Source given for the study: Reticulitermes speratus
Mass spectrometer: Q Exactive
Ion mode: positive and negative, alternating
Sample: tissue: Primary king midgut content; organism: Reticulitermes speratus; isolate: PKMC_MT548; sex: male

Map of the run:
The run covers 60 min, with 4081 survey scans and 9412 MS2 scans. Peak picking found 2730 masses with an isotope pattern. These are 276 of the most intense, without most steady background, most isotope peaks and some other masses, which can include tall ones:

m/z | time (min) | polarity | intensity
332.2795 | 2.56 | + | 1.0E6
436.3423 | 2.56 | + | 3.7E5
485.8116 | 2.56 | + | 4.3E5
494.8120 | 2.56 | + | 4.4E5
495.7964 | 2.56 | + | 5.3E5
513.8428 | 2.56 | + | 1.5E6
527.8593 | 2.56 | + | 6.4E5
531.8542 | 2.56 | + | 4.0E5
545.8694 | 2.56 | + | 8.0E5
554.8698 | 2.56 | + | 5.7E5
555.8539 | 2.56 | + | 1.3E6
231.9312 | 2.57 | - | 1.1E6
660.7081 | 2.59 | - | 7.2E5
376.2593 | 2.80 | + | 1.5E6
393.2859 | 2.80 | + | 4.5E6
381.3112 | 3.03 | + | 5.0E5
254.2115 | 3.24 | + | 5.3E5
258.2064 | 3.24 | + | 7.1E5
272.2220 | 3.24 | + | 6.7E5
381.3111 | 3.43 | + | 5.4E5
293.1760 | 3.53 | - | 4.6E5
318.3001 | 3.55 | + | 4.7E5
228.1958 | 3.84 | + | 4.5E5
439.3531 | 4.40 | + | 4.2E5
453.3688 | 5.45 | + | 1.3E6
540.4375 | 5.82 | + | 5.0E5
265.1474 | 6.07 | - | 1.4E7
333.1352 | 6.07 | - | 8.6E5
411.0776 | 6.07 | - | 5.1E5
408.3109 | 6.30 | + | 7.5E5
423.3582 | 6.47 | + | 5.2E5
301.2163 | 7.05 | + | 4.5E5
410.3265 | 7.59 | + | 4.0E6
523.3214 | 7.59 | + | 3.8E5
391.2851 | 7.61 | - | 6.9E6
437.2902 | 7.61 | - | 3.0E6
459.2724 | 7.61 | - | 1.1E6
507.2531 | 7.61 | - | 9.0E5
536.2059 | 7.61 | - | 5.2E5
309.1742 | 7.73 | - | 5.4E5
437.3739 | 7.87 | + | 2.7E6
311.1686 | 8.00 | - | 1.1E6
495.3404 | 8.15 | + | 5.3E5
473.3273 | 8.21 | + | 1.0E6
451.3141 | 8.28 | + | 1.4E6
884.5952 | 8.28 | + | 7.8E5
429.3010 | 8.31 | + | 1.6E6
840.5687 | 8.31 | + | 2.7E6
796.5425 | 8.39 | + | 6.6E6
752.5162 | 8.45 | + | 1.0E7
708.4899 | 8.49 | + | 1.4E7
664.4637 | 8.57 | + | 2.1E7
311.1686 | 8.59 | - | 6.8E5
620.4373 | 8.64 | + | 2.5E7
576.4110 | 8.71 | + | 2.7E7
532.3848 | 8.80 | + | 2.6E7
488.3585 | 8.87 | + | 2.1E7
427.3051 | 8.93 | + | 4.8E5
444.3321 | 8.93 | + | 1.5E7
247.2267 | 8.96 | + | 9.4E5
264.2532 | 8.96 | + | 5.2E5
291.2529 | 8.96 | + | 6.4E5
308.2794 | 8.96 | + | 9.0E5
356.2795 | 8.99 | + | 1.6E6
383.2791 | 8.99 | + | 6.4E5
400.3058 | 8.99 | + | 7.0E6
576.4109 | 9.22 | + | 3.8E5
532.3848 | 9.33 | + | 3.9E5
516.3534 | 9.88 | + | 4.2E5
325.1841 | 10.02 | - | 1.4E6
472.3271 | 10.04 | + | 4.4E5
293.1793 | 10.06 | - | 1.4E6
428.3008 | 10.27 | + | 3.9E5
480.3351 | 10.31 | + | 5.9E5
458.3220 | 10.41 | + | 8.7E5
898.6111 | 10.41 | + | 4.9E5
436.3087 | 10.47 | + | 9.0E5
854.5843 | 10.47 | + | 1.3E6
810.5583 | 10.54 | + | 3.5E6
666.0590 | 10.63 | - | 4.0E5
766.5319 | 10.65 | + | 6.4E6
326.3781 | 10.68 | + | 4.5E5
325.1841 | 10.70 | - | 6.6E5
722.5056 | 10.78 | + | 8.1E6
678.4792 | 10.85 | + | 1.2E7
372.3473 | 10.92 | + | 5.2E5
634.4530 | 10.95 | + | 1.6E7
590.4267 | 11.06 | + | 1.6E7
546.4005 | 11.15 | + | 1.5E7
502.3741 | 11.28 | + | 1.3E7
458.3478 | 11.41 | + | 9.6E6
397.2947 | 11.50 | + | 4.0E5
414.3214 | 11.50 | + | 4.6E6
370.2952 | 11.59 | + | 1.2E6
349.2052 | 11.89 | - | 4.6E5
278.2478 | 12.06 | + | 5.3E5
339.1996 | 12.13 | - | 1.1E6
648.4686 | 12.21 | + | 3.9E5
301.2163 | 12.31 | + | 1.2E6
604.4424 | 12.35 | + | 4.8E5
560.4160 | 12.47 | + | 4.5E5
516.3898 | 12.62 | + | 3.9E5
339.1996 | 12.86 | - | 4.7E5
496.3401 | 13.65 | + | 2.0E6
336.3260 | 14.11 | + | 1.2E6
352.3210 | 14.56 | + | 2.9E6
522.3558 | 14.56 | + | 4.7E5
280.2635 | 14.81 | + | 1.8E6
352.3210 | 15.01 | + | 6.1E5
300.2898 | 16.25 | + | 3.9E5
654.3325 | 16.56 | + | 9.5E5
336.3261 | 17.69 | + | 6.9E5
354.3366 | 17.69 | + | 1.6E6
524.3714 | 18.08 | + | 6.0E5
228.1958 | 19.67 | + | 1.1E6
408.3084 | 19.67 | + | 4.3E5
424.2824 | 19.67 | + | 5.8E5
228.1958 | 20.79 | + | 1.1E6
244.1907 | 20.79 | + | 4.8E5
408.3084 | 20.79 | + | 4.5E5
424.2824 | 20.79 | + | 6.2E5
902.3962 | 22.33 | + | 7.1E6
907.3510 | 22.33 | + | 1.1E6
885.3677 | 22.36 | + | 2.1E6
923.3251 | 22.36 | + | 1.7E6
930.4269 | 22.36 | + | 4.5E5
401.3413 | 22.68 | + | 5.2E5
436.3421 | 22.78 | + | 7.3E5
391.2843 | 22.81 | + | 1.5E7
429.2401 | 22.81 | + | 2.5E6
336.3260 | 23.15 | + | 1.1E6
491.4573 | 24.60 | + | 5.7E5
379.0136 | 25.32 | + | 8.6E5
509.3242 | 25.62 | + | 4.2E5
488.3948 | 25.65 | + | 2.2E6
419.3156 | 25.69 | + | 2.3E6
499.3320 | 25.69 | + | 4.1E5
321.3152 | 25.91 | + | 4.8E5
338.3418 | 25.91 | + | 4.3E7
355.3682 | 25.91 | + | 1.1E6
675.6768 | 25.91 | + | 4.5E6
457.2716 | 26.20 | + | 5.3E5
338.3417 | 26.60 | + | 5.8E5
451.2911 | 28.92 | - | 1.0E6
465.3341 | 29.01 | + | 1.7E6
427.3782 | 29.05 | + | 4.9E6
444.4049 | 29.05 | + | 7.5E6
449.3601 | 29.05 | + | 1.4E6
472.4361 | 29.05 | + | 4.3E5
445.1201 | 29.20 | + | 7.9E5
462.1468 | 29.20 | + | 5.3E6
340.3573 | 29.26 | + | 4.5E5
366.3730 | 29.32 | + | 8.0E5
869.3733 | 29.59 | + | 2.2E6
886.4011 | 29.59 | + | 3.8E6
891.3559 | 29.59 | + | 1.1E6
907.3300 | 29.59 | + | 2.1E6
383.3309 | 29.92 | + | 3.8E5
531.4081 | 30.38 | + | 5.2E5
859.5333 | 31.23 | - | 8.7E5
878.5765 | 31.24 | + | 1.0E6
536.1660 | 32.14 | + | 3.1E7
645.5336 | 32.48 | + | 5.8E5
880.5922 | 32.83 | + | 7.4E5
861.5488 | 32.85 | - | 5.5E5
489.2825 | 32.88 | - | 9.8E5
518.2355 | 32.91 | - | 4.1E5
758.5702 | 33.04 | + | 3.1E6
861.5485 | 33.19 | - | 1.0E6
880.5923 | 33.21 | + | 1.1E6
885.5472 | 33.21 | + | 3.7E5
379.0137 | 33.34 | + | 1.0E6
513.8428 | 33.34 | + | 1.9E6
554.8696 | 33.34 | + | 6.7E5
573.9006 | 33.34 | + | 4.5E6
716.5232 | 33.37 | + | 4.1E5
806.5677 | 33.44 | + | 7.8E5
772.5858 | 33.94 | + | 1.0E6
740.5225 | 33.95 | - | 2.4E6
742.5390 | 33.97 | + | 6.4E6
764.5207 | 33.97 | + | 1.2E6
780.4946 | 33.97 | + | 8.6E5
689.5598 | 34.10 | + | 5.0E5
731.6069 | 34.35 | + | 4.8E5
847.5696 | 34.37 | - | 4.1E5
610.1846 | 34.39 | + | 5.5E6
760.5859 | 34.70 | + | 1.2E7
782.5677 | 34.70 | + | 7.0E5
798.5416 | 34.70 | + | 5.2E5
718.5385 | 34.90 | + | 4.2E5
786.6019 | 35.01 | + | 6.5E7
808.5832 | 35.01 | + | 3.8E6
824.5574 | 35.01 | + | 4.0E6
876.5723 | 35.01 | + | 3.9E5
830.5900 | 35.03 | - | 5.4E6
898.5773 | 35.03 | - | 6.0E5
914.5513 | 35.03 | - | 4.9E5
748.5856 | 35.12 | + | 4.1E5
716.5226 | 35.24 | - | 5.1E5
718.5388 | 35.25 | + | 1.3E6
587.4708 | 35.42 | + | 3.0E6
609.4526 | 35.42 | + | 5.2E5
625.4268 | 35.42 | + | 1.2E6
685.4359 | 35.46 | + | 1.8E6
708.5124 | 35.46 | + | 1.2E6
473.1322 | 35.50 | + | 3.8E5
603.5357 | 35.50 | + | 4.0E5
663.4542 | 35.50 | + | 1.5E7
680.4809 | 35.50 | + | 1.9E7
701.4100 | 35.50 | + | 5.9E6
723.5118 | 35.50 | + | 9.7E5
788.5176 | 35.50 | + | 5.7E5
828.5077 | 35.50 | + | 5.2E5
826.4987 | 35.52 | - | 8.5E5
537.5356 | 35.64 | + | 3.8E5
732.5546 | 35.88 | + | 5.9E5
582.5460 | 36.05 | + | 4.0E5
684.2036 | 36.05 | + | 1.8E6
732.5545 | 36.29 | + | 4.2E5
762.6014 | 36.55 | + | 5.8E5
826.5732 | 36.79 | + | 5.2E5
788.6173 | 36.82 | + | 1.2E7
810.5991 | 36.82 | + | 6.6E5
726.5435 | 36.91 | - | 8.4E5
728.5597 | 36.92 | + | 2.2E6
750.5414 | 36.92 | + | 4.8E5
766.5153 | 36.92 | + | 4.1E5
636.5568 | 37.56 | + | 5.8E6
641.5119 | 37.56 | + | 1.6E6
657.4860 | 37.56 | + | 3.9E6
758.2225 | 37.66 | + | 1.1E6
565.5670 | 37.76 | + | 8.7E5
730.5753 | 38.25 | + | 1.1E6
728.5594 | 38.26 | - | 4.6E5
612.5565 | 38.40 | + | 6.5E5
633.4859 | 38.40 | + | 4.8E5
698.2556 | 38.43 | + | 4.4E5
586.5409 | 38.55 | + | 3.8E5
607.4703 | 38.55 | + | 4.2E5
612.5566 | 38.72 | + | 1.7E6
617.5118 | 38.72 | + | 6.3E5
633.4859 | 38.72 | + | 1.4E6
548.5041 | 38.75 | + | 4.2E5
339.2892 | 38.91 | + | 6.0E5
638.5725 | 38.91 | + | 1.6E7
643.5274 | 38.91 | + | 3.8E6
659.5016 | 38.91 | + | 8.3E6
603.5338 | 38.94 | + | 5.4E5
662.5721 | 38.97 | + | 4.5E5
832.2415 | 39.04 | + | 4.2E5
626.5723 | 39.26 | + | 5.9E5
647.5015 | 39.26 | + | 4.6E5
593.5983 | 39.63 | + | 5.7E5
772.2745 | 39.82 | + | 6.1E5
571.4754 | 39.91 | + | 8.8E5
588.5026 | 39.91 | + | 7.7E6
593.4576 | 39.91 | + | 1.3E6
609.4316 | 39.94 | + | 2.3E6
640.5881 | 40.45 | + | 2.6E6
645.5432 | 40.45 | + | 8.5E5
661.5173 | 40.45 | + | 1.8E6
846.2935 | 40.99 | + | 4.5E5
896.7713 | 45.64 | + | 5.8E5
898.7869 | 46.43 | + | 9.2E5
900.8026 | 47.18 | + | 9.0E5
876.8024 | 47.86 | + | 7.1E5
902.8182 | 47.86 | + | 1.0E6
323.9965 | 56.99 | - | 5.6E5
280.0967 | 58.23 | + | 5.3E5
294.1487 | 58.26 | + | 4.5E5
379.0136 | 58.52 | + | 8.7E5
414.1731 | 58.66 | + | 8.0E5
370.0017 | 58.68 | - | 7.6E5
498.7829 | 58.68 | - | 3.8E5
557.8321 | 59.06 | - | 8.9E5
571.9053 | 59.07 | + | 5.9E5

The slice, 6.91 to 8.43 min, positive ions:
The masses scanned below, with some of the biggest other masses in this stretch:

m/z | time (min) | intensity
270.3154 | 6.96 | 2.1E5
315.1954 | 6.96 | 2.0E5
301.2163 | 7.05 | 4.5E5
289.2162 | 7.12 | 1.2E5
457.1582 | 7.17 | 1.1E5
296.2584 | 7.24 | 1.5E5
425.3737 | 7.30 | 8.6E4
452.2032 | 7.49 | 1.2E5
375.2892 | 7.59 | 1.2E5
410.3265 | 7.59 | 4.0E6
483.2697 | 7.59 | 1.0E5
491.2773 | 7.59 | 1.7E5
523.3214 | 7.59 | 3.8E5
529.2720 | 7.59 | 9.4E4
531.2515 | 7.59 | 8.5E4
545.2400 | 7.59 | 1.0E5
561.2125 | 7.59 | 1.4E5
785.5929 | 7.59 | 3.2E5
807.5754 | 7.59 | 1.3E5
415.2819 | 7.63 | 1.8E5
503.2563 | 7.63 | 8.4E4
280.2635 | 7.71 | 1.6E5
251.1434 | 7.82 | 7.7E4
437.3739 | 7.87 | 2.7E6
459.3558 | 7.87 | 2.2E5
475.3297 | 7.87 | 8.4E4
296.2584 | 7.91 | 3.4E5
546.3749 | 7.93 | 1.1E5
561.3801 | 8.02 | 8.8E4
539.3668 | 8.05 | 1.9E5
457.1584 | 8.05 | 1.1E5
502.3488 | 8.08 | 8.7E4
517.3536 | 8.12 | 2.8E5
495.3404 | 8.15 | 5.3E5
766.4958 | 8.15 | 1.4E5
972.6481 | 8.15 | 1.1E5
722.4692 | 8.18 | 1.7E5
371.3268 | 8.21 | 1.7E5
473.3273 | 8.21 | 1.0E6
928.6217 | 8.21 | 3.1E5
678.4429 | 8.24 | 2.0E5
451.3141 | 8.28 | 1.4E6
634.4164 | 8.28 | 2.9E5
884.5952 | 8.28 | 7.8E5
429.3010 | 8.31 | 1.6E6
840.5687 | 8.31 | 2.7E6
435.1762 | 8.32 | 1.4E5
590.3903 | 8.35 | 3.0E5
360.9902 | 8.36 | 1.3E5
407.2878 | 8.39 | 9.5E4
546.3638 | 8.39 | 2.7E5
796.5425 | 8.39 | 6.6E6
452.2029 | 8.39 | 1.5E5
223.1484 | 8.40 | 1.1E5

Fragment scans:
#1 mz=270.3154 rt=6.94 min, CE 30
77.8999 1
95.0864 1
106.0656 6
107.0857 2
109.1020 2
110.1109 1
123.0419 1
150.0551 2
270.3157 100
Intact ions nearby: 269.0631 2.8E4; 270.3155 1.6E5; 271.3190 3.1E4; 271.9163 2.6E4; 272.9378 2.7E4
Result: The ion is C18H40N+.

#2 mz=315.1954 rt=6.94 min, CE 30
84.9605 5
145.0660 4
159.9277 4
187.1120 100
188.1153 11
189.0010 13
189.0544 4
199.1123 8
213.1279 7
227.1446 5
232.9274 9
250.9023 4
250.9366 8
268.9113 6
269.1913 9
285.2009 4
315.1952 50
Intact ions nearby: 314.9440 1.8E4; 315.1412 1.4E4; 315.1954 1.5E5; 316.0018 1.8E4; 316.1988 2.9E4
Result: [M+H]+ of C20H26O3; best candidate, uncertain: CC(C)c1ccc2c(c1)C(=O)CC1C(C)(C(=O)O)CCCC21C.
Annotated peaks: 145.0660 C10H9O+ (loss of C10H18O2); 187.1120 C13H15O+ (loss of C7H12O2); 199.1123 C14H15O+ (loss of C6H12O2); 213.1279 C15H17O+ (loss of C5H10O2); 227.1446 C16H19O+ (loss of C4H8O2); 269.1913 C19H25O+ (loss of CH2O2); 315.1952 C20H27O3+ (precursor)
Chance of each structure for C20H26O3 [M+H]+: CC(C)c1ccc2c(c1)C(=O)CC1C(C)(C(=O)O)CCCC21C (0.65); CC(C)c1ccc2c(c1)C(=O)CC1C(C)(C)CCCC21C(=O)O (0.06); CC(C)c1ccc2c(c1)C(=O)CC1C(C)(OC=O)CCCC21C (0.05); CC(C)c1ccc2c(c1)CC(=O)C1C(C)(C(=O)O)CCCC21C (0.04); CC(C)c1ccc2c(c1)C(=O)CC1(C)C(C(=O)O)CCCC21C (0.04); none of these (0.16)

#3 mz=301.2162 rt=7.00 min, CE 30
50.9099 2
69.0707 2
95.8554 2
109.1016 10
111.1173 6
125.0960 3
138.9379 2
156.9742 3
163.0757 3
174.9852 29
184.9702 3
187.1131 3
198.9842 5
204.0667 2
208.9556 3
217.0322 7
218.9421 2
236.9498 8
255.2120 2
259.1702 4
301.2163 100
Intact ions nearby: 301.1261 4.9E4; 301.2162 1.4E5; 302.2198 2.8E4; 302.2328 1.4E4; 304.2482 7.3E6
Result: Precursor loses C3H6 to 259.1702.

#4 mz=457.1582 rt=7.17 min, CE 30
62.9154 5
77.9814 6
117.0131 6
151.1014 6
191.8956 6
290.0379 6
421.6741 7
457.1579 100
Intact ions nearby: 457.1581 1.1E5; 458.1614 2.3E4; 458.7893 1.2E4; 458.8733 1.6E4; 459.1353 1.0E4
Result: The ion is C21H26N2NaO8+. Another ion of the same compound would help confirm this.

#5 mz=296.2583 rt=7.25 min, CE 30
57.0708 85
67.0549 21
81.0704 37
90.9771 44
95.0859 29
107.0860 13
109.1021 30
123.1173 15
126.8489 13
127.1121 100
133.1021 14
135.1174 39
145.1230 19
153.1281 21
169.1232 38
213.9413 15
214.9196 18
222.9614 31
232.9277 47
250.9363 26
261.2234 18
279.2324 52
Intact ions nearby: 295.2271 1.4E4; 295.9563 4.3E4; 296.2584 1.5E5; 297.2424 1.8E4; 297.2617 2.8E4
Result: The ion is C18H34NO2+.
Annotated peaks: 57.0708 C4H9+; 67.0549 C5H7+; 81.0704 C6H9+; 95.0859 C7H11+; 107.0860 C8H11+ (loss of C10H23NO2); 109.1021 C8H13+ (loss of C10H21NO2); 123.1173 C9H15+ (loss of C9H19NO2); 127.1121 C8H15O+ (loss of C10H19NO); 133.1021 C10H13+; 135.1174 C10H15+ (loss of C8H19NO2); 145.1230 C8H17O2+ (loss of C10H17N); 153.1281 C10H17O+ (loss of C8H17NO); 169.1232 C10H17O2+ (loss of C8H17N); 279.2324 C18H31O2+ (loss of NH3)

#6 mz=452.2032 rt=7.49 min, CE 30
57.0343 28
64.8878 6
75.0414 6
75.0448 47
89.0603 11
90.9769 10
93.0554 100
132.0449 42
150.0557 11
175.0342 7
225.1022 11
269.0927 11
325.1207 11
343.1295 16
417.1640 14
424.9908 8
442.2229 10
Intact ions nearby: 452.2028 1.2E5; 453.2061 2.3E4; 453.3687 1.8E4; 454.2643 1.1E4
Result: Ion C21H30N3O8+, likely [M+NH4]+ of C21H26N2O8; structure open. Class: Benzene and substituted derivatives. A better scan would help confirm this.
Annotated peaks: 57.0343 C3H5O+; 75.0448 C3H7O2+; 89.0603 C4H9O2+; 93.0554 C3H9O3+; 132.0449 C8H6NO+; 150.0557 C8H8NO2+; 225.1022 C14H13N2O+; 343.1295 C18H19N2O5+
Chance of each structure for C21H26N2O8 [M+NH4]+: O=C(Nc1ccc(Cc2ccc(NC(=O)OCC(O)CO)cc2)cc1)OCC(O)CO (in silico) (0.17); O=C(Nc1ccc(Cc2ccc(NC(=O)OC(CO)CO)cc2)cc1)OC(CO)CO (0.05); none of these (0.78)

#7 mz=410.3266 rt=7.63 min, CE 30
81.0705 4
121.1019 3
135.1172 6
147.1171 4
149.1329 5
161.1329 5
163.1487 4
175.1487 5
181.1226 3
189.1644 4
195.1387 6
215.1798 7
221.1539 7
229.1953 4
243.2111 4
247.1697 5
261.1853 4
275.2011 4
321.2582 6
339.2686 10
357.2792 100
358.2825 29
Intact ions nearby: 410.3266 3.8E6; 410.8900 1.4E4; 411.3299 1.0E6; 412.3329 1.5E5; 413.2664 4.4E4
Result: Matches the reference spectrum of Deoxycholic acid. Formula C24H40O4, ion [M+NH4]+, structure CC(CCC(=O)O)C1CCC2C3CCC4CC(O)CCC4(C)C3CC(O)C12C. Ambiguous: ChenoDeoxyCholic acid (CC(CCC(=O)O)C1CCC2C3C(O)CC4CC(O)CCC4(C)C3CCC12C) fits too.
Annotated peaks: 81.0705 C6H9+; 121.1019 C9H13+; 135.1172 C10H15+; 147.1171 C11H15+; 149.1329 C11H17+; 161.1329 C12H17+; 163.1487 C12H19+; 175.1487 C13H19+; 181.1226 C11H17O2+; 189.1644 C14H21+; 195.1387 C12H19O2+; 215.1798 C16H23+; 221.1539 C14H21O2+ (loss of C10H23NO2); 321.2582 C24H33+; 339.2686 C24H35O+; 357.2792 C24H37O2+ (loss of 2 H2O + NH3)

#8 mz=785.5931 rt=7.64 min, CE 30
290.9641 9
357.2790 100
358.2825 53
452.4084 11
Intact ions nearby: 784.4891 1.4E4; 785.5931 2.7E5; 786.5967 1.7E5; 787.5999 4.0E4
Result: Comes out with scan 7, and together they fit one molecule, C24H40O4, as [M+NH4]+ there and [2M+H]+ here. That would make the ion C48H81O8+.
Annotated peaks: 357.2790 C24H37O2+

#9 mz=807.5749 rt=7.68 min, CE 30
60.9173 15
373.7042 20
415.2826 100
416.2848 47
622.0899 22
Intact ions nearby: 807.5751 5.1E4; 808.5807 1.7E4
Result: Comes out with scan 7, and the two masses fit one molecule, C24H40O4, as [M+NH4]+ there and [2M+Na]+ here. The ion is then C48H80NaO8+.

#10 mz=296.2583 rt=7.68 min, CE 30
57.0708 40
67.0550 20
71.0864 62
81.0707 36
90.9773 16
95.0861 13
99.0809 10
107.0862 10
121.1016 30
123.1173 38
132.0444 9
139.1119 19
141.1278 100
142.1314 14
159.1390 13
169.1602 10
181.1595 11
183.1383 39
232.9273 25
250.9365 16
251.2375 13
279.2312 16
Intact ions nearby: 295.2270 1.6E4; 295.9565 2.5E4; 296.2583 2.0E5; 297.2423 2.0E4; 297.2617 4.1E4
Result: The ion is C18H34NO2+.
Annotated peaks: 57.0708 C4H9+; 67.0550 C5H7+; 71.0864 C5H11+; 81.0707 C6H9+; 95.0861 C7H11+; 99.0809 C6H11O+ (loss of C12H23NO); 107.0862 C8H11+ (loss of C10H23NO2); 121.1016 C9H13+ (loss of C9H21NO2); 123.1173 C9H15+ (loss of C9H19NO2); 139.1119 C9H15O+ (loss of C9H19NO); 141.1278 C9H17O+ (loss of C9H17NO); 159.1390 C9H19O2+ (loss of C9H15N); 181.1595 C12H21O+ (loss of C6H13NO); 183.1383 C11H19O2+ (loss of C7H15N); 251.2375 C17H31O+ (loss of CH3NO)

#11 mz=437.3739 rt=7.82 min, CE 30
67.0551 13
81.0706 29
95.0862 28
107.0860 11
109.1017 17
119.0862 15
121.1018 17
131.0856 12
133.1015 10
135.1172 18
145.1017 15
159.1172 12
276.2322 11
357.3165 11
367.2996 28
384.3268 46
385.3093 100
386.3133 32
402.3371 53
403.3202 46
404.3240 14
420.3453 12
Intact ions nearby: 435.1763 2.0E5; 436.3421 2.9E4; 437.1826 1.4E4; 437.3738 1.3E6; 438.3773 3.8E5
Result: Precursor loses H2O + NH3 to 402.3371.

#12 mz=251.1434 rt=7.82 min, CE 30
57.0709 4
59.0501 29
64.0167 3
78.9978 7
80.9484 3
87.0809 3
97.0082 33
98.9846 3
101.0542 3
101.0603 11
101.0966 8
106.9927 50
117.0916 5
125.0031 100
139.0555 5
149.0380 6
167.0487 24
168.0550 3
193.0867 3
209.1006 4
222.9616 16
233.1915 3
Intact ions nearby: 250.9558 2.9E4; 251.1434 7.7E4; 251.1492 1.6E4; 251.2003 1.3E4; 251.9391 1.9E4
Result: No annotation. The spectrum may be mixed.

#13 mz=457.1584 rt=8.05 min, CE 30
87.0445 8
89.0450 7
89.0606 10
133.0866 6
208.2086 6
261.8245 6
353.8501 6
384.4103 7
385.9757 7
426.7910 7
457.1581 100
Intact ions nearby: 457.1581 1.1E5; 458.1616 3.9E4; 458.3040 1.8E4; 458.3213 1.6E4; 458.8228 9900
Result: The ion is C21H26N2NaO8+. Another ion of the same compound would help confirm this.

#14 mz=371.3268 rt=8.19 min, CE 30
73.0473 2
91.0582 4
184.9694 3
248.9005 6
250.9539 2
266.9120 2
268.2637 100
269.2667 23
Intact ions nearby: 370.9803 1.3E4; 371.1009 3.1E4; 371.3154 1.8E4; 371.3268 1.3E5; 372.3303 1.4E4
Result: Candidate ion formulas, none certain: C21H43N2O3+ 0.58.

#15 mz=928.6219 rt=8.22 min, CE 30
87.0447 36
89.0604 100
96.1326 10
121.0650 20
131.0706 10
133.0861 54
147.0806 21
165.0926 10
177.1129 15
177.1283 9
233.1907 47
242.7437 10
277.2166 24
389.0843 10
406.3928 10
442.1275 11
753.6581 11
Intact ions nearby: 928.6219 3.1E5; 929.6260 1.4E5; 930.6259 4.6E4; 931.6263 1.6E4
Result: Ion C46H90NO17+, likely [M+NH4]+ of C46H86O17; structure open.
Annotated peaks: 87.0447 C4H7O2+; 89.0604 C4H9O2+; 121.0650 C8H9O+; 131.0706 C6H11O3+; 133.0861 C6H13O3+; 147.0806 C10H11O+; 177.1129 C8H17O4+; 177.1283 C12H17O+; 233.1907 C16H25O+; 277.2166 C18H29O2+
Chance of each structure for C46H86O17 [M+NH4]+: CC(C)(C)CC(C)(C)c1ccc(OCCOCCOCCOCCOCCOCCOCCOCCOCCOCCOCCOCCOCCOCCOCCOCCO)cc1 (0.32); CCCCCCCCc1ccc(OCCOCCOCCOCCOCCOCCOCCOCCOCCOCCOCCOCCOCCOCCOCCOCCO)cc1 (0.14); none of these (0.54)

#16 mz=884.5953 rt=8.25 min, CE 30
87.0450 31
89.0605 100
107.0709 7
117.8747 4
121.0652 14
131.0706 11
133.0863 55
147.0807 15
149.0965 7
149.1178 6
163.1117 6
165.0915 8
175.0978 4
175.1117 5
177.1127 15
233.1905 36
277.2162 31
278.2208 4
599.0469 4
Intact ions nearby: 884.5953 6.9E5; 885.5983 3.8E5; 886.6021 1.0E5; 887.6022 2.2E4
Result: [M+NH4]+ of C44H82O16; best candidate, uncertain: CC(C)(C)CC(C)(C)c1ccc(OCCOCCOCCOCCOCCOCCOCCOCCOCCOCCOCCOCCOCCOCCOCCO)cc1.
Annotated peaks: 87.0450 C4H7O2+; 89.0605 C4H9O2+; 107.0709 C4H11O3+; 121.0652 C8H9O+; 131.0706 C6H11O3+; 133.0863 C6H13O3+; 147.0807 C10H11O+; 149.0965 C10H13O+; 149.1178 C7H17O3+; 163.1117 C11H15O+; 165.0915 C10H13O2+; 175.1117 C12H15O+; 177.1127 C8H17O4+; 233.1905 C16H25O+; 277.2162 C18H29O2+
Chance of each structure for C44H82O16 [M+NH4]+: CC(C)(C)CC(C)(C)c1ccc(OCCOCCOCCOCCOCCOCCOCCOCCOCCOCCOCCOCCOCCOCCOCCO)cc1 (0.55); none of these (0.45)

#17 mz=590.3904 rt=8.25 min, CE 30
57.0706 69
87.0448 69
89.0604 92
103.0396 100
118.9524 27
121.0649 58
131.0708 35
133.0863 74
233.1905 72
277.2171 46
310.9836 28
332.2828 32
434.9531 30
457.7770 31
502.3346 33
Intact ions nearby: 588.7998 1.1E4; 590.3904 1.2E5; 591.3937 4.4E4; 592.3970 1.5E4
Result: Ion C30H56NO10+, likely [M+NH4]+ of C30H52O10; structure open.
Annotated peaks: 57.0706 C4H9+; 87.0448 C4H7O2+; 89.0604 C4H9O2+; 103.0396 C4H7O3+; 121.0649 C8H9O+; 131.0708 C6H11O3+; 133.0863 C6H13O3+; 233.1905 C16H25O+; 277.2171 C18H29O2+
Chance of each structure for C30H52O10 [M+NH4]+: CC(C)(C)CC(C)(C)c1ccc(OCCOCCOCCOCCOCCOCCOCCOCC(=O)O)cc1 (in silico) (0.19); CCCCCCCCc1ccc(OCCOCCOCCOCCOCCOCCOCCOCC(=O)O)cc1 (0.08); none of these (0.73)

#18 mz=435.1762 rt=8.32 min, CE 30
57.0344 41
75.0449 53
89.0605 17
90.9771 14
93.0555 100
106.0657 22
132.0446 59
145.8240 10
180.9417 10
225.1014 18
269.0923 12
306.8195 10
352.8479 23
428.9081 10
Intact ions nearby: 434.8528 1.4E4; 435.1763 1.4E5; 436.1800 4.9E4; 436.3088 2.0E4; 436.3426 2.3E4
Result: Tentative composition C21H27N2O8+.
Annotated peaks: 57.0344 C3H5O+; 75.0449 C3H7O2+; 89.0605 C4H9O2+; 93.0555 C3H9O3+; 106.0657 C7H8N+; 132.0446 C8H6NO+; 269.0923 C15H13N2O3+ (loss of C6H14O5)
Chance of each structure for C21H26N2O8 [M+H]+: O=C(Nc1ccc(Cc2ccc(NC(=O)OCC(O)CO)cc2)cc1)OCC(O)CO (in silico) (0.18); none of these (0.82)

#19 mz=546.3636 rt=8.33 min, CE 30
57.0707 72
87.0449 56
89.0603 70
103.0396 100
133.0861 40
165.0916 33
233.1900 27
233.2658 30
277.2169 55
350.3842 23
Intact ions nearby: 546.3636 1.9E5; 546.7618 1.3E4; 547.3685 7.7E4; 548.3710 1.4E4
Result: Ion C28H52NO9+, likely [M+NH4]+ of C28H48O9; structure open.
Annotated peaks: 57.0707 C4H9+; 87.0449 C4H7O2+; 89.0603 C4H9O2+; 103.0396 C4H7O3+; 133.0861 C6H13O3+; 165.0916 C10H13O2+; 233.1900 C16H25O+; 277.2169 C18H29O2+
Chance of each structure for C28H48O9 [M+NH4]+: CC(C)(C)CC(C)(C)c1ccc(OCCOCCOCCOCCOCCOCCOCC(=O)O)cc1 (in silico) (0.18); CCCCCCCCc1ccc(OCCOCCOCCOCCOCCOCCOCC(=O)O)cc1 (0.11); none of these (0.71)

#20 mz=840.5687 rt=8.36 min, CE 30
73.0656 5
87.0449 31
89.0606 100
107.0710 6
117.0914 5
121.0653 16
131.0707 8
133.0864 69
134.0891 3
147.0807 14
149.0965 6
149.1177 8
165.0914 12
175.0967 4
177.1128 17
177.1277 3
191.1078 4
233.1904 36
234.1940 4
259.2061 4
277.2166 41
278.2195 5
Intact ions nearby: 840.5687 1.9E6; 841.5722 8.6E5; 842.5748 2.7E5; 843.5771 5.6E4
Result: Ion C42H82NO15+, likely [M+NH4]+ of C42H78O15; structure open.
Annotated peaks: 73.0656 C4H9O+; 87.0449 C4H7O2+; 89.0606 C4H9O2+; 107.0710 C4H11O3+; 117.0914 C6H13O2+; 121.0653 C8H9O+; 131.0707 C6H11O3+; 133.0864 C6H13O3+; 147.0807 C10H11O+; 149.0965 C10H13O+; 149.1177 C7H17O3+; 165.0914 C10H13O2+; 177.1128 C8H17O4+; 233.1904 C16H25O+; 277.2166 C18H29O2+

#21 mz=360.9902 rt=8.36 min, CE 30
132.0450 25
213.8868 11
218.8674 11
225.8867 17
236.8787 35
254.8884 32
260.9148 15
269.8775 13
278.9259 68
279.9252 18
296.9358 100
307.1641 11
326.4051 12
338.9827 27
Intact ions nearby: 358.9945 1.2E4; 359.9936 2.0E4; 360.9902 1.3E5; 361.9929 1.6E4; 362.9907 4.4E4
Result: Likely inorganic or metal-containing ion.

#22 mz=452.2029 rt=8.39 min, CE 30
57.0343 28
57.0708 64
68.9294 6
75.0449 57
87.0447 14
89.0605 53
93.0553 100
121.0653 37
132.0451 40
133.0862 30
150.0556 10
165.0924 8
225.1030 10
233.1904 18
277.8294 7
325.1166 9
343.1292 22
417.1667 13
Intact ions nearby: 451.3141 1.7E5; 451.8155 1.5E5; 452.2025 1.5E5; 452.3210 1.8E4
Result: Unknown. The spectrum may be mixed.

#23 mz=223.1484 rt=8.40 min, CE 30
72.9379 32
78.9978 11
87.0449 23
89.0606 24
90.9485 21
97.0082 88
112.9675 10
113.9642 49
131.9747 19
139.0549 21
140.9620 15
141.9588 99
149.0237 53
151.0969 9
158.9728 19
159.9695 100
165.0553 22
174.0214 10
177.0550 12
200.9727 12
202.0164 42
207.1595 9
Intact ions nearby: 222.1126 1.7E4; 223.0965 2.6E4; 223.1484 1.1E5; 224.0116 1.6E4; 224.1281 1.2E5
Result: No confident match or formula.

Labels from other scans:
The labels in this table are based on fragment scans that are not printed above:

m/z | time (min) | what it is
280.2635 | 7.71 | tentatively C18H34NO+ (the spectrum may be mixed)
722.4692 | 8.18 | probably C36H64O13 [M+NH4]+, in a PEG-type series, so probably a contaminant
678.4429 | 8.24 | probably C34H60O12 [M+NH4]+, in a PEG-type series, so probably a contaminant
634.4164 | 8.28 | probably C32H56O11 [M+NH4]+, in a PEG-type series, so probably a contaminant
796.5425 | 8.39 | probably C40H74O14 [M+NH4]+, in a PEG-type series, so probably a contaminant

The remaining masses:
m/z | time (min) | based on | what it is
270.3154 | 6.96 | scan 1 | probably C18H40N+
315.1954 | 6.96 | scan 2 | tentatively CC(C)c1ccc2c(c1)C(=O)CC1C(C)(C(=O)O)CCCC21C, C20H26O3 [M+H]+
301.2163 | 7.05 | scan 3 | not assigned
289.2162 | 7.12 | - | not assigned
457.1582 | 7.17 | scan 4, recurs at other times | probably C21H26N2NaO8+ (perhaps background, or a peak's tail)
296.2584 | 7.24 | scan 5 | C18H34NO2+
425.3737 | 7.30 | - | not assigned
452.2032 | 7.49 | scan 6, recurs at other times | probably C21H26N2O8 [M+NH4]+ (perhaps background, or a peak's tail)
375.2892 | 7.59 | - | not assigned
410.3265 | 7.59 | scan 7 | putatively Deoxycholic acid or an isomer, C24H40O4 [M+NH4]+
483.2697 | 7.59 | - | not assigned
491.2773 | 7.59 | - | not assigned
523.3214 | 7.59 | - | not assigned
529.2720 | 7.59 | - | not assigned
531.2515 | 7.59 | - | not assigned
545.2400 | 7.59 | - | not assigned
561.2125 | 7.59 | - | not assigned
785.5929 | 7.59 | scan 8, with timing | probably [2M+H]+ of the molecule that gives 410.3265 (putatively Deoxycholic acid or an isomer)
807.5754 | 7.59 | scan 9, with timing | probably [2M+Na]+ of the molecule that gives 410.3265 (putatively Deoxycholic acid or an isomer)
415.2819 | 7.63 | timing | probably [M+Na]+ of the molecule that gives 410.3265 (putatively Deoxycholic acid or an isomer)
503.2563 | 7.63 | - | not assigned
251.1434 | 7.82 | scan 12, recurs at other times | not assigned (perhaps background, or a peak's tail)
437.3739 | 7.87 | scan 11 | not assigned
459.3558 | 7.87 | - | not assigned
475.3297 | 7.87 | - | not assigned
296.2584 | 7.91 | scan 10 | C18H34NO2+
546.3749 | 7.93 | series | probably an ethoxylated polymer, one of a series with steps of C2H4O
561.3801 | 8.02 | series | probably an ethoxylated polymer, one of a series with steps of C2H4O
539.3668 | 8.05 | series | probably an ethoxylated polymer, one of a series with steps of C2H4O
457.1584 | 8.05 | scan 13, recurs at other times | probably C21H26N2NaO8+ (perhaps background, or a peak's tail)
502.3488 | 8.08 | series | probably an ethoxylated polymer, one of a series with steps of C2H4O
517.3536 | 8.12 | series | probably an ethoxylated polymer, one of a series with steps of C2H4O
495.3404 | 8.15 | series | probably an ethoxylated polymer, one of a series with steps of C2H4O
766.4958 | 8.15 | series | probably an ethoxylated polymer, one of a series with steps of C2H4O
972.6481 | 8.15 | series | probably an ethoxylated polymer, one of a series with steps of C2H4O
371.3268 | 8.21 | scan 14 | not assigned
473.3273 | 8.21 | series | probably an ethoxylated polymer, one of a series with steps of C2H4O
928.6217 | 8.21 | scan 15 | probably C46H86O17 [M+NH4]+, in a PEG-type series, so probably a contaminant
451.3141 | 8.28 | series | probably an ethoxylated polymer, one of a series with steps of C2H4O
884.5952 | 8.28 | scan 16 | tentatively CC(C)(C)CC(C)(C)c1ccc(OCCOCCOCCOCCOCCOCCOCCOCCOCCOCCOCCOCCOCCOCCOCCO)cc1, C44H82O16 [M+NH4]+, usually a lab contaminant
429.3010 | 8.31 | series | probably an ethoxylated polymer, one of a series with steps of C2H4O
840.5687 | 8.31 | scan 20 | probably C42H78O15 [M+NH4]+, in a PEG-type series, so probably a contaminant
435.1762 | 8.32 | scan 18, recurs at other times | tentatively C21H27N2O8+ (perhaps background, or a peak's tail)
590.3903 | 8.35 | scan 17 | probably C30H52O10 [M+NH4]+, in a PEG-type series, so probably a contaminant
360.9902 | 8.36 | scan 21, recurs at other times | probably an inorganic or metal-containing ion (perhaps background, or a peak's tail)
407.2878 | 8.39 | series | probably an ethoxylated polymer, one of a series with steps of C2H4O
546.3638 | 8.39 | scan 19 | probably C28H48O9 [M+NH4]+, in a PEG-type series, so probably a contaminant
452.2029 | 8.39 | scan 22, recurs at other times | not assigned (perhaps background, or a peak's tail)
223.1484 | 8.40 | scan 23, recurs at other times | not assigned (perhaps background, or a peak's tail)

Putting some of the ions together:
- At 7.59 min, 4 masses probably come from one molecule, putatively Deoxycholic acid or an isomer (C24H40O4): 410.3265 [M+NH4]+, 415.2819 [M+Na]+, 785.5929 [2M+H]+ and 807.5754 [2M+Na]+.